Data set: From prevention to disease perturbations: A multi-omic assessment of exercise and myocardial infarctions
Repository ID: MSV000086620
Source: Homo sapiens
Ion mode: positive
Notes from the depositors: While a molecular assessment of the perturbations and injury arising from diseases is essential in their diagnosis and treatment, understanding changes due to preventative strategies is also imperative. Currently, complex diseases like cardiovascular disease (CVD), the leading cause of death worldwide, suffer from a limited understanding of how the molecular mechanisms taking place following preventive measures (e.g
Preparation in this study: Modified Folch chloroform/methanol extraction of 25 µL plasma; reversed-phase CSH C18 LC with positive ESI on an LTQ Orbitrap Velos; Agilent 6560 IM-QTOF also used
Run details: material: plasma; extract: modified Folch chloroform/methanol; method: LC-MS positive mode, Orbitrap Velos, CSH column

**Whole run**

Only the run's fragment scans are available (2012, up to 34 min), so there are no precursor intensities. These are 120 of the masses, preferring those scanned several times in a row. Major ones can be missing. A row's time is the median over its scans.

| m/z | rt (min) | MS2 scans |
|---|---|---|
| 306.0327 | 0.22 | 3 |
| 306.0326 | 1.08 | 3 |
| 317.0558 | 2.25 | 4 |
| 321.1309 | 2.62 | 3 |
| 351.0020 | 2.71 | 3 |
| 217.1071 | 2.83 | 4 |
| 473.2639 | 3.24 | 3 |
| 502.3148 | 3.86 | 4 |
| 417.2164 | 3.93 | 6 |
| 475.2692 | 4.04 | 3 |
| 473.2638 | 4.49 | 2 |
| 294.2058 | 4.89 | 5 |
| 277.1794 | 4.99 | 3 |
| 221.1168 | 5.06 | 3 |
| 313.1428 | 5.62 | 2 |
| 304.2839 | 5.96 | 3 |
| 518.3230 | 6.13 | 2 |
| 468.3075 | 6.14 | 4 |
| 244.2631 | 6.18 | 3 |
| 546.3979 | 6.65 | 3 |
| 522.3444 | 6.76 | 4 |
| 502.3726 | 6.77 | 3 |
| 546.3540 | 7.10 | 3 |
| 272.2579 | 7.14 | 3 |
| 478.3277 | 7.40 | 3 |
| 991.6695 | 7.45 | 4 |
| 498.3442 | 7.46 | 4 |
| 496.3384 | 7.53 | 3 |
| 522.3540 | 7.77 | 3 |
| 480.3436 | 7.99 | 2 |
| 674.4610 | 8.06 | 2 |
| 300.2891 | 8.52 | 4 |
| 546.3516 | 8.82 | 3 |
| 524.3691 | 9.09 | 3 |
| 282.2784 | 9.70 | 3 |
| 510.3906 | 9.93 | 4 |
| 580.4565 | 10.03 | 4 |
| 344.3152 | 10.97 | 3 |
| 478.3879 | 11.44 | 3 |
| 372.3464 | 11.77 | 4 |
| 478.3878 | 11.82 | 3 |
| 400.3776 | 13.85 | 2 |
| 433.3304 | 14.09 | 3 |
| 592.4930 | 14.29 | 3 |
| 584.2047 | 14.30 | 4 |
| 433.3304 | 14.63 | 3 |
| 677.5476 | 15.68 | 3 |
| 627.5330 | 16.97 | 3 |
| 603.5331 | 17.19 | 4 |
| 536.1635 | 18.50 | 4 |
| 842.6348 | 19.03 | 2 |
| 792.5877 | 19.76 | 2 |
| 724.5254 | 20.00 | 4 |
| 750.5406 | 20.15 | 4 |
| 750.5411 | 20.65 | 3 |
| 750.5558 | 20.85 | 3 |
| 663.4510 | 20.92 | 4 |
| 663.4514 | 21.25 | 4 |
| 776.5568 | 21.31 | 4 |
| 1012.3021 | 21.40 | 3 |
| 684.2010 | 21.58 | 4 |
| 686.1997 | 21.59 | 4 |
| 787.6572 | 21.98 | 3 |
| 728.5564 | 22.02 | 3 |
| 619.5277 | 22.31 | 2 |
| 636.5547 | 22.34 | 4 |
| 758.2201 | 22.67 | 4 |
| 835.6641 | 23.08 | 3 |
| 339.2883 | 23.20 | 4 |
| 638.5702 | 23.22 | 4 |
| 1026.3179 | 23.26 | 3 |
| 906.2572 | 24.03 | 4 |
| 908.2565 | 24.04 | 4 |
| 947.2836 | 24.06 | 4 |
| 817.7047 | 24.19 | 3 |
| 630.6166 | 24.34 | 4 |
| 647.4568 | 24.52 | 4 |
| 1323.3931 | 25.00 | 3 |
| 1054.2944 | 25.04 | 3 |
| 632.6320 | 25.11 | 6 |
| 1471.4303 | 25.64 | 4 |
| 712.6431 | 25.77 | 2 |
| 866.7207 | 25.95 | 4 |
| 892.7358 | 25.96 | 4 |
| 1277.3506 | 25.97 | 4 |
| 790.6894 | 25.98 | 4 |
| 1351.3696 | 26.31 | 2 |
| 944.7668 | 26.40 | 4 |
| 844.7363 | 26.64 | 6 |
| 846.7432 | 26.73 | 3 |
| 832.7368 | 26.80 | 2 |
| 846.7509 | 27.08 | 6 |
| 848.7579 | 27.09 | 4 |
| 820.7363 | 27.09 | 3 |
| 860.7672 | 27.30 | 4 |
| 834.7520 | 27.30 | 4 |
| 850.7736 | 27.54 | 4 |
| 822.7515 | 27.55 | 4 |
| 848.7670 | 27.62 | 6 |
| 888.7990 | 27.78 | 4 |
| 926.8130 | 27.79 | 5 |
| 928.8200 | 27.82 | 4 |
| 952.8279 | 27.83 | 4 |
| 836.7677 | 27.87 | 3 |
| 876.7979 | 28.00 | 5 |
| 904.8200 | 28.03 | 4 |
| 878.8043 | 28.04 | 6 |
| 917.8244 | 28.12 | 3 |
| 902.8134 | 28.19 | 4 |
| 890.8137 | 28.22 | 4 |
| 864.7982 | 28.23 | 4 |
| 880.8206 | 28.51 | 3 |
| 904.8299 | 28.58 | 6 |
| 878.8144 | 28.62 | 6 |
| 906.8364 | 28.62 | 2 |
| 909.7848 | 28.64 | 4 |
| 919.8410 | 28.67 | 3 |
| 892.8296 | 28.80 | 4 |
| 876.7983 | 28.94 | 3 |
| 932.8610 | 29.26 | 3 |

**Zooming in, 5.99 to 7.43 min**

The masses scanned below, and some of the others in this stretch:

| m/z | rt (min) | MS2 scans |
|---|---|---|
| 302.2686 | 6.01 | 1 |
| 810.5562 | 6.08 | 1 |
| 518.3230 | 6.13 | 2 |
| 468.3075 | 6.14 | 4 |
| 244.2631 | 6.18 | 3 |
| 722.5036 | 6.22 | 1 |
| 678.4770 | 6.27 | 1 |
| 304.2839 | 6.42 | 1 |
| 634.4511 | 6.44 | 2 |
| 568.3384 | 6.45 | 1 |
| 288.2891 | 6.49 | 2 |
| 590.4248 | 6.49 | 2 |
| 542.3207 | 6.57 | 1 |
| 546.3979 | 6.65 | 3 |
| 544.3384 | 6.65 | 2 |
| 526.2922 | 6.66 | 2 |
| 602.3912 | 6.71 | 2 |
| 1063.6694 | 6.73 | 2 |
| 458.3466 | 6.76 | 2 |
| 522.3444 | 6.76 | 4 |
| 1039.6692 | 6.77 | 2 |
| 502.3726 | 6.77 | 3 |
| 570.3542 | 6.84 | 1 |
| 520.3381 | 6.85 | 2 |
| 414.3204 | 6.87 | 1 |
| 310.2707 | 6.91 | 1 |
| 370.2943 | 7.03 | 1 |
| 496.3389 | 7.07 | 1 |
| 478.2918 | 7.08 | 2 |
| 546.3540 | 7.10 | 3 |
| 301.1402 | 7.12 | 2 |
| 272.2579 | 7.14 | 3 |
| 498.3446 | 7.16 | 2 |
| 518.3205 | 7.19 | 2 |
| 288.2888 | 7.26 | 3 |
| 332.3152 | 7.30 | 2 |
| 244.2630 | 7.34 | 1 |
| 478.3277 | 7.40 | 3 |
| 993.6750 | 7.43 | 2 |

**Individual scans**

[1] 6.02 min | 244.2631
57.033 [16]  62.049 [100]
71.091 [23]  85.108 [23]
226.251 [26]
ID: Best ion formula, uncertain: C15H34NO+. A better scan would help confirm this. Much of the strong signal is not assigned to this ion.

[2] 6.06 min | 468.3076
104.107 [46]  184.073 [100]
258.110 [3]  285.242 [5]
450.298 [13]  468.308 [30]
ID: [M+H]+ of LPC 14:0, C22H46NO7P (rule-based lipid annotation).
Fragment ions: 104.107 C5H14NO+ | 184.073 C5H15NO4P+ | 285.242 C17H33O3+ loss of C5H14NO4P | 450.298 C22H45NO6P+ loss of H2O | 468.308 C22H47NO7P+ (precursor)

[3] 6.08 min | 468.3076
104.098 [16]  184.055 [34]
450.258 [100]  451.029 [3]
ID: Best ion formula, uncertain: C22H47NO7P+. A better scan would help confirm this. Much of the strong signal is not assigned to this ion.

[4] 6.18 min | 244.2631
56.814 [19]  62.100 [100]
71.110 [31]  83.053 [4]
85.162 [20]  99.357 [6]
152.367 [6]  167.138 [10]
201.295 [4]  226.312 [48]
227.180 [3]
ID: Best ion formula, uncertain: C15H34NO+. Much of the strong signal is not assigned to this ion.

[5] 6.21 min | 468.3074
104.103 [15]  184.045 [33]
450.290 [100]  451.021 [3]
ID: Best ion formula, uncertain: C22H47NO7P+.

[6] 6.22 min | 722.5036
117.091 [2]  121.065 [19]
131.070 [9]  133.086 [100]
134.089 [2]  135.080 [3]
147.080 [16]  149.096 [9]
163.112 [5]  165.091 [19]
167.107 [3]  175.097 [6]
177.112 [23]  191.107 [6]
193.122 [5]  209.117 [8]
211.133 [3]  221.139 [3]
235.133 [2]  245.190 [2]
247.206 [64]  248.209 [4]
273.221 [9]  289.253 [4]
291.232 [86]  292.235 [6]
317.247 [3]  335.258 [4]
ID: Tentatively CCCCCCCCCc1ccc(OCCOCCOCCOCCOCCOCCOCCOCCOCCOCCOCCO)cc1 or a related isomer (C37H68O12, [M+NH4]+). Likely class: Phenol ethers.
Ranked candidates for C37H68O12 [M+NH4]+: CCCCCCCCCc1ccc(OCCOCCOCCOCCOCCOCCOCCOCCOCCOCCOCCO)cc1 39% | CCCCCCC(C)(C)c1ccc(OCCOCCOCCOCCOCCOCCOCCOCCOCCOCCOCCO)cc1 5% | CCC(C)CCC(CC)c1ccc(OCCOCCOCCOCCOCCOCCOCCOCCOCCOCCOCCO)cc1 5% | CCCCCC(C)(CC)c1ccc(OCCOCCOCCOCCOCCOCCOCCOCCOCCOCCOCCO)cc1 4% | not listed 47%
Fragment ions: 121.065 C8H9O+ | 131.070 C6H11O3+ | 133.086 C6H13O3+ | 147.080 C10H11O+ | 149.096 C10H13O+ | 163.112 C11H15O+ | 165.091 C10H13O2+ | 175.097 C8H15O4+ | 177.112 C8H17O4+ | 191.107 C12H15O2+ | 193.122 C12H17O2+ | 209.117 C12H17O3+ | 247.206 C17H27O+ | 273.221 C19H29O+ | 289.253 C20H33O+ | 291.232 C19H31O2+ | 335.258 C21H35O3+

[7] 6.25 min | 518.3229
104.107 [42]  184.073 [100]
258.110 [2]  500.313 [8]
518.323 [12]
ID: Lipid: LPC 18:3 (C26H48NO7P, [M+H]+). Double-bond position and branching are not determined.
Fragment ions: 104.107 C5H14NO+ | 184.073 C5H15NO4P+ | 500.313 C26H47NO6P+ loss of H2O | 518.323 C26H49NO7P+ (precursor)

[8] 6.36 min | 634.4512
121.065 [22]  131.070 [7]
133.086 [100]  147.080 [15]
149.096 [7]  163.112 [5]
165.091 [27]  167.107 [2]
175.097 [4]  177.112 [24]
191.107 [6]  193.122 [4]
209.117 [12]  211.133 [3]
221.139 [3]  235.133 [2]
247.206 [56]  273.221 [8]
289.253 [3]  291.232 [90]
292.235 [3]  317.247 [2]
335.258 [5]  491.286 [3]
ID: Tentatively Nonoxynol-9, CCCCCCCCCc1ccc(OCCOCCOCCOCCOCCOCCOCCOCCOCCO)cc1 (C33H60O10, [M+NH4]+). Likely class: Phenol ethers.
Ranked candidates for C33H60O10 [M+NH4]+: Nonoxynol-9, CCCCCCCCCc1ccc(OCCOCCOCCOCCOCCOCCOCCOCCOCCO)cc1 53% | CCC(C)CCC(CC)c1ccc(OCCOCCOCCOCCOCCOCCOCCOCCOCCO)cc1 7% | CCC(C)CC(C)(CC)c1ccc(OCCOCCOCCOCCOCCOCCOCCOCCOCCO)cc1 6% | CCCCCCC(C)(C)c1ccc(OCCOCCOCCOCCOCCOCCOCCOCCOCCO)cc1 5% | not listed 29%
Fragment ions: 121.065 C8H9O+ | 131.070 C6H11O3+ | 133.086 C6H13O3+ | 147.080 C10H11O+ | 149.096 C10H13O+ | 163.112 C11H15O+ | 165.091 C10H13O2+ | 177.112 C8H17O4+ | 191.107 C12H15O2+ | 209.117 C12H17O3+ | 247.206 C17H27O+ | 273.221 C19H29O+ | 291.232 C19H31O2+ | 335.258 C21H35O3+

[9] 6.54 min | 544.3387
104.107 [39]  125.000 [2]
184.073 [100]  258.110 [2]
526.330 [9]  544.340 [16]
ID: lysophosphatidylcholine; LPC 20:4; C28H50NO7P; [M+H]+. The chain is known only by its carbons and double bonds.
Fragment ions: 104.107 C5H14NO+ | 184.073 C5H15NO4P+ | 526.330 C28H49NO6P+ loss of H2O | 544.340 C28H51NO7P+ (precursor)

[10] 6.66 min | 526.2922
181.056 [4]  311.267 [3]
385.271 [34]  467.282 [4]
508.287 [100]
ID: LPE 22:6, C27H44NO7P, [M+H]+; lysophosphatidylethanolamine by its class-specific fragments.

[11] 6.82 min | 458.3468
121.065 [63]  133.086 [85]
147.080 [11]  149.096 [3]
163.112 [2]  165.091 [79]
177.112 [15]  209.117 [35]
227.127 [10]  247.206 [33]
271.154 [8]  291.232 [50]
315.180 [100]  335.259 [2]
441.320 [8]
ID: C25H48NO6+; most likely C25H44O6 as [M+NH4]+. No structure assigned. Likely class: Benzene and substituted derivatives.
Ranked candidates for C25H44O6 [M+NH4]+: CCCCCCC(C)(C)c1ccc(OCCOCCOCCOCCOCCO)cc1 43% | CCCCCCCCCc1ccc(OCCOCCOCCOCCOCCO)cc1 11% | CCCCCC(C)(CC)c1ccc(OCCOCCOCCOCCOCCO)cc1 4% | CCC(C)CCC(CC)c1ccc(OCCOCCOCCOCCOCCO)cc1 4% | not listed 38%
Fragment ions: 121.065 C8H9O+ | 147.080 C10H11O+ | 165.091 C10H13O2+ | 209.117 C12H17O3+ | 227.127 C12H19O4+ | 247.206 C17H27O+ | 271.154 C14H23O5+ loss of C11H25NO | 315.180 C16H27O6+ loss of C9H21N | 441.320 C25H45O6+ loss of NH3

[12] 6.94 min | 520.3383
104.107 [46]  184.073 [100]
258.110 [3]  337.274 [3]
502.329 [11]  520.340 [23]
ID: LPC 18:2, C26H50NO7P, [M+H]+; lysophosphatidylcholine by its class-specific fragments.
Fragment ions: 104.107 C5H14NO+ | 184.073 C5H15NO4P+ | 502.329 C26H49NO6P+ loss of H2O | 520.340 C26H51NO7P+ (precursor)

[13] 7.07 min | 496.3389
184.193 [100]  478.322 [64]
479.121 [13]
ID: Best ion formula, uncertain: C24H51NO7P+. A better scan would help confirm this. Much of the strong signal is not assigned to this ion.

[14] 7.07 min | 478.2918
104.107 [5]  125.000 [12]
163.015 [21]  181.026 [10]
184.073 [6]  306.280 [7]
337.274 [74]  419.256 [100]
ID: Composition C23H45NO7P+; not identified further. Likely class: Glycerophospholipids.
Fragment ions: 104.107 C5H14NO+ | 125.000 C2H6O4P+ | 163.015 C5H8O4P+ | 181.026 C5H10O5P+ | 184.073 C5H15NO4P+ | 306.280 C20H36NO+ loss of C3H9O6P | 337.274 C21H37O3+ loss of C2H8NO4P | 419.256 C21H40O6P+ loss of C2H5NO

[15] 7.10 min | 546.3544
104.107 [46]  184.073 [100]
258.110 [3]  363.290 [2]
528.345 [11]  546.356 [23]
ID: LPC 20:3, C28H52NO7P, [M+H]+; lysophosphatidylcholine by its class-specific fragments.
Fragment ions: 104.107 C5H14NO+ | 184.073 C5H15NO4P+ | 528.345 C28H51NO6P+ loss of H2O | 546.356 C28H53NO7P+ (precursor)

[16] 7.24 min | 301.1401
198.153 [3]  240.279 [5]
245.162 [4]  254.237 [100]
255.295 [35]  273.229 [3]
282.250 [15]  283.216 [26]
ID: Best ion formula, uncertain: C16H22NaO4+. Much of the strong signal is not assigned to this ion.

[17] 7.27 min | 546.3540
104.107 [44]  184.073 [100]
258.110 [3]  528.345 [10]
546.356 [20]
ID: lysophosphatidylcholine; LPC 20:3; C28H52NO7P; [M+H]+.
Fragment ions: 104.107 C5H14NO+ | 184.073 C5H15NO4P+ | 528.345 C28H51NO6P+ loss of H2O | 546.356 C28H53NO7P+ (precursor)

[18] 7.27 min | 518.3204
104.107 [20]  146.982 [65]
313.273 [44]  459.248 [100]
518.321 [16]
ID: [M+Na]+ of C24H50NO7P. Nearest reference: LPC 16:0; the fit is partial. The spectrum gives chain length, not branching or attachment site. Belongs to lysophosphatidylcholine.
Fragment ions: 104.107 C5H14NO+ | 146.982 C2H5NaO4P+ | 313.273 C19H37O3+ | 459.248 C21H41NaO7P+ loss of C3H9N | 518.321 C24H50NNaO7P+ (precursor)

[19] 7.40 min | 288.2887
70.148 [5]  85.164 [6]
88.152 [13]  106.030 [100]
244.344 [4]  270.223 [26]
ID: Composition C17H38NO2+; not identified further. A better scan would help confirm this.

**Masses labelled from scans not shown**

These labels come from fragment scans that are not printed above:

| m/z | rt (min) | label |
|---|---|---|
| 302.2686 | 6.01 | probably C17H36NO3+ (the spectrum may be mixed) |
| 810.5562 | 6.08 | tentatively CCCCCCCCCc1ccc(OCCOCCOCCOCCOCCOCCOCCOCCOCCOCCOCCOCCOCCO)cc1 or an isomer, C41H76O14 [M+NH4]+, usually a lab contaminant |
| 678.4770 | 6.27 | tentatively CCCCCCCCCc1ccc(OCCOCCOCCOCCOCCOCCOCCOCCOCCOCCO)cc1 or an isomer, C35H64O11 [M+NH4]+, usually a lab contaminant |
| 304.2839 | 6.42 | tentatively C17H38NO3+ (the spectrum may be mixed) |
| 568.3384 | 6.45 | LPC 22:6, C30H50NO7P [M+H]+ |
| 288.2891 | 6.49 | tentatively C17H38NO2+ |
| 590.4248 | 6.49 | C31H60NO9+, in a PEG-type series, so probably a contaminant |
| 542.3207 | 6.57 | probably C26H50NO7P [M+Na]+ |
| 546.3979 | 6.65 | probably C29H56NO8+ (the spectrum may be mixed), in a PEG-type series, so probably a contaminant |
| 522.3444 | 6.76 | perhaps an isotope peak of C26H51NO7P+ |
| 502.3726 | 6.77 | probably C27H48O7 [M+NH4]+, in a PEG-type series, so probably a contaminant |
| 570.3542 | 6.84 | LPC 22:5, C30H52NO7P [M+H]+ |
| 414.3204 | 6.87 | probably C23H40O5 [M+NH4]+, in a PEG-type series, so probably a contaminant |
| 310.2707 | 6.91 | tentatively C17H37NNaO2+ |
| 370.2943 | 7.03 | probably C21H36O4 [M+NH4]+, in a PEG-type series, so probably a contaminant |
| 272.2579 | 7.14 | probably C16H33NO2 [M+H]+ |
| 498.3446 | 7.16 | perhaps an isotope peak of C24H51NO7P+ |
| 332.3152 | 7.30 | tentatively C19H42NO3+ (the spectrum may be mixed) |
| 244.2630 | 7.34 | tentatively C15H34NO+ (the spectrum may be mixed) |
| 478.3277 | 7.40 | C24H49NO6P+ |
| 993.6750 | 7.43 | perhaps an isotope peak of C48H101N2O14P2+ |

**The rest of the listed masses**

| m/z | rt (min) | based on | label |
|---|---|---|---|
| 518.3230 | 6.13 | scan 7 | LPC 18:3, C26H48NO7P [M+H]+ |
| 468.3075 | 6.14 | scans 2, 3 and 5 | LPC 14:0, C22H46NO7P [M+H]+ |
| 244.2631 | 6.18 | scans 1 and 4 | tentatively C15H34NO+ (the spectrum may be mixed) |
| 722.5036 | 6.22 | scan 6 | tentatively CCCCCCCCCc1ccc(OCCOCCOCCOCCOCCOCCOCCOCCOCCOCCOCCO)cc1 or an isomer, C37H68O12 [M+NH4]+, usually a lab contaminant |
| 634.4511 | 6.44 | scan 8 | tentatively Nonoxynol-9, C33H60O10 [M+NH4]+, usually a lab contaminant |
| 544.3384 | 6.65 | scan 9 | LPC 20:4, C28H50NO7P [M+H]+ |
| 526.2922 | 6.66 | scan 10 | LPE 22:6, C27H44NO7P [M+H]+ |
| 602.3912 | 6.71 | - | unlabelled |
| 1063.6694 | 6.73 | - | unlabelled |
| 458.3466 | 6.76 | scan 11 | probably C25H44O6 [M+NH4]+, in a PEG-type series, so probably a contaminant |
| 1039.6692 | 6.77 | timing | probably [2M+H]+ of the molecule that gives 520.3381 (LPC 18:2) |
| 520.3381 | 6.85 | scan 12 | LPC 18:2, C26H50NO7P [M+H]+ |
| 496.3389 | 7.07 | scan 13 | tentatively C24H51NO7P+ (the spectrum may be mixed) |
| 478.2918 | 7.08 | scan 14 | C23H45NO7P+ |
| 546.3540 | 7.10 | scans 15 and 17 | LPC 20:3, C28H52NO7P [M+H]+ |
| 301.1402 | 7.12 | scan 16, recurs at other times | tentatively C16H22NaO4+ (the spectrum may be mixed) (perhaps background, or a peak's tail) |
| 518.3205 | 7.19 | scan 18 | tentatively LPC 16:0 or an isomer, C24H50NO7P [M+Na]+ |
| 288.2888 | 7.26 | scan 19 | probably C17H38NO2+ |

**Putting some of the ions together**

- At 6.85 min, 2 masses probably come from one molecule, LPC 18:2 (C26H50NO7P): 520.3381 [M+H]+ and 1039.6692 [2M+H]+.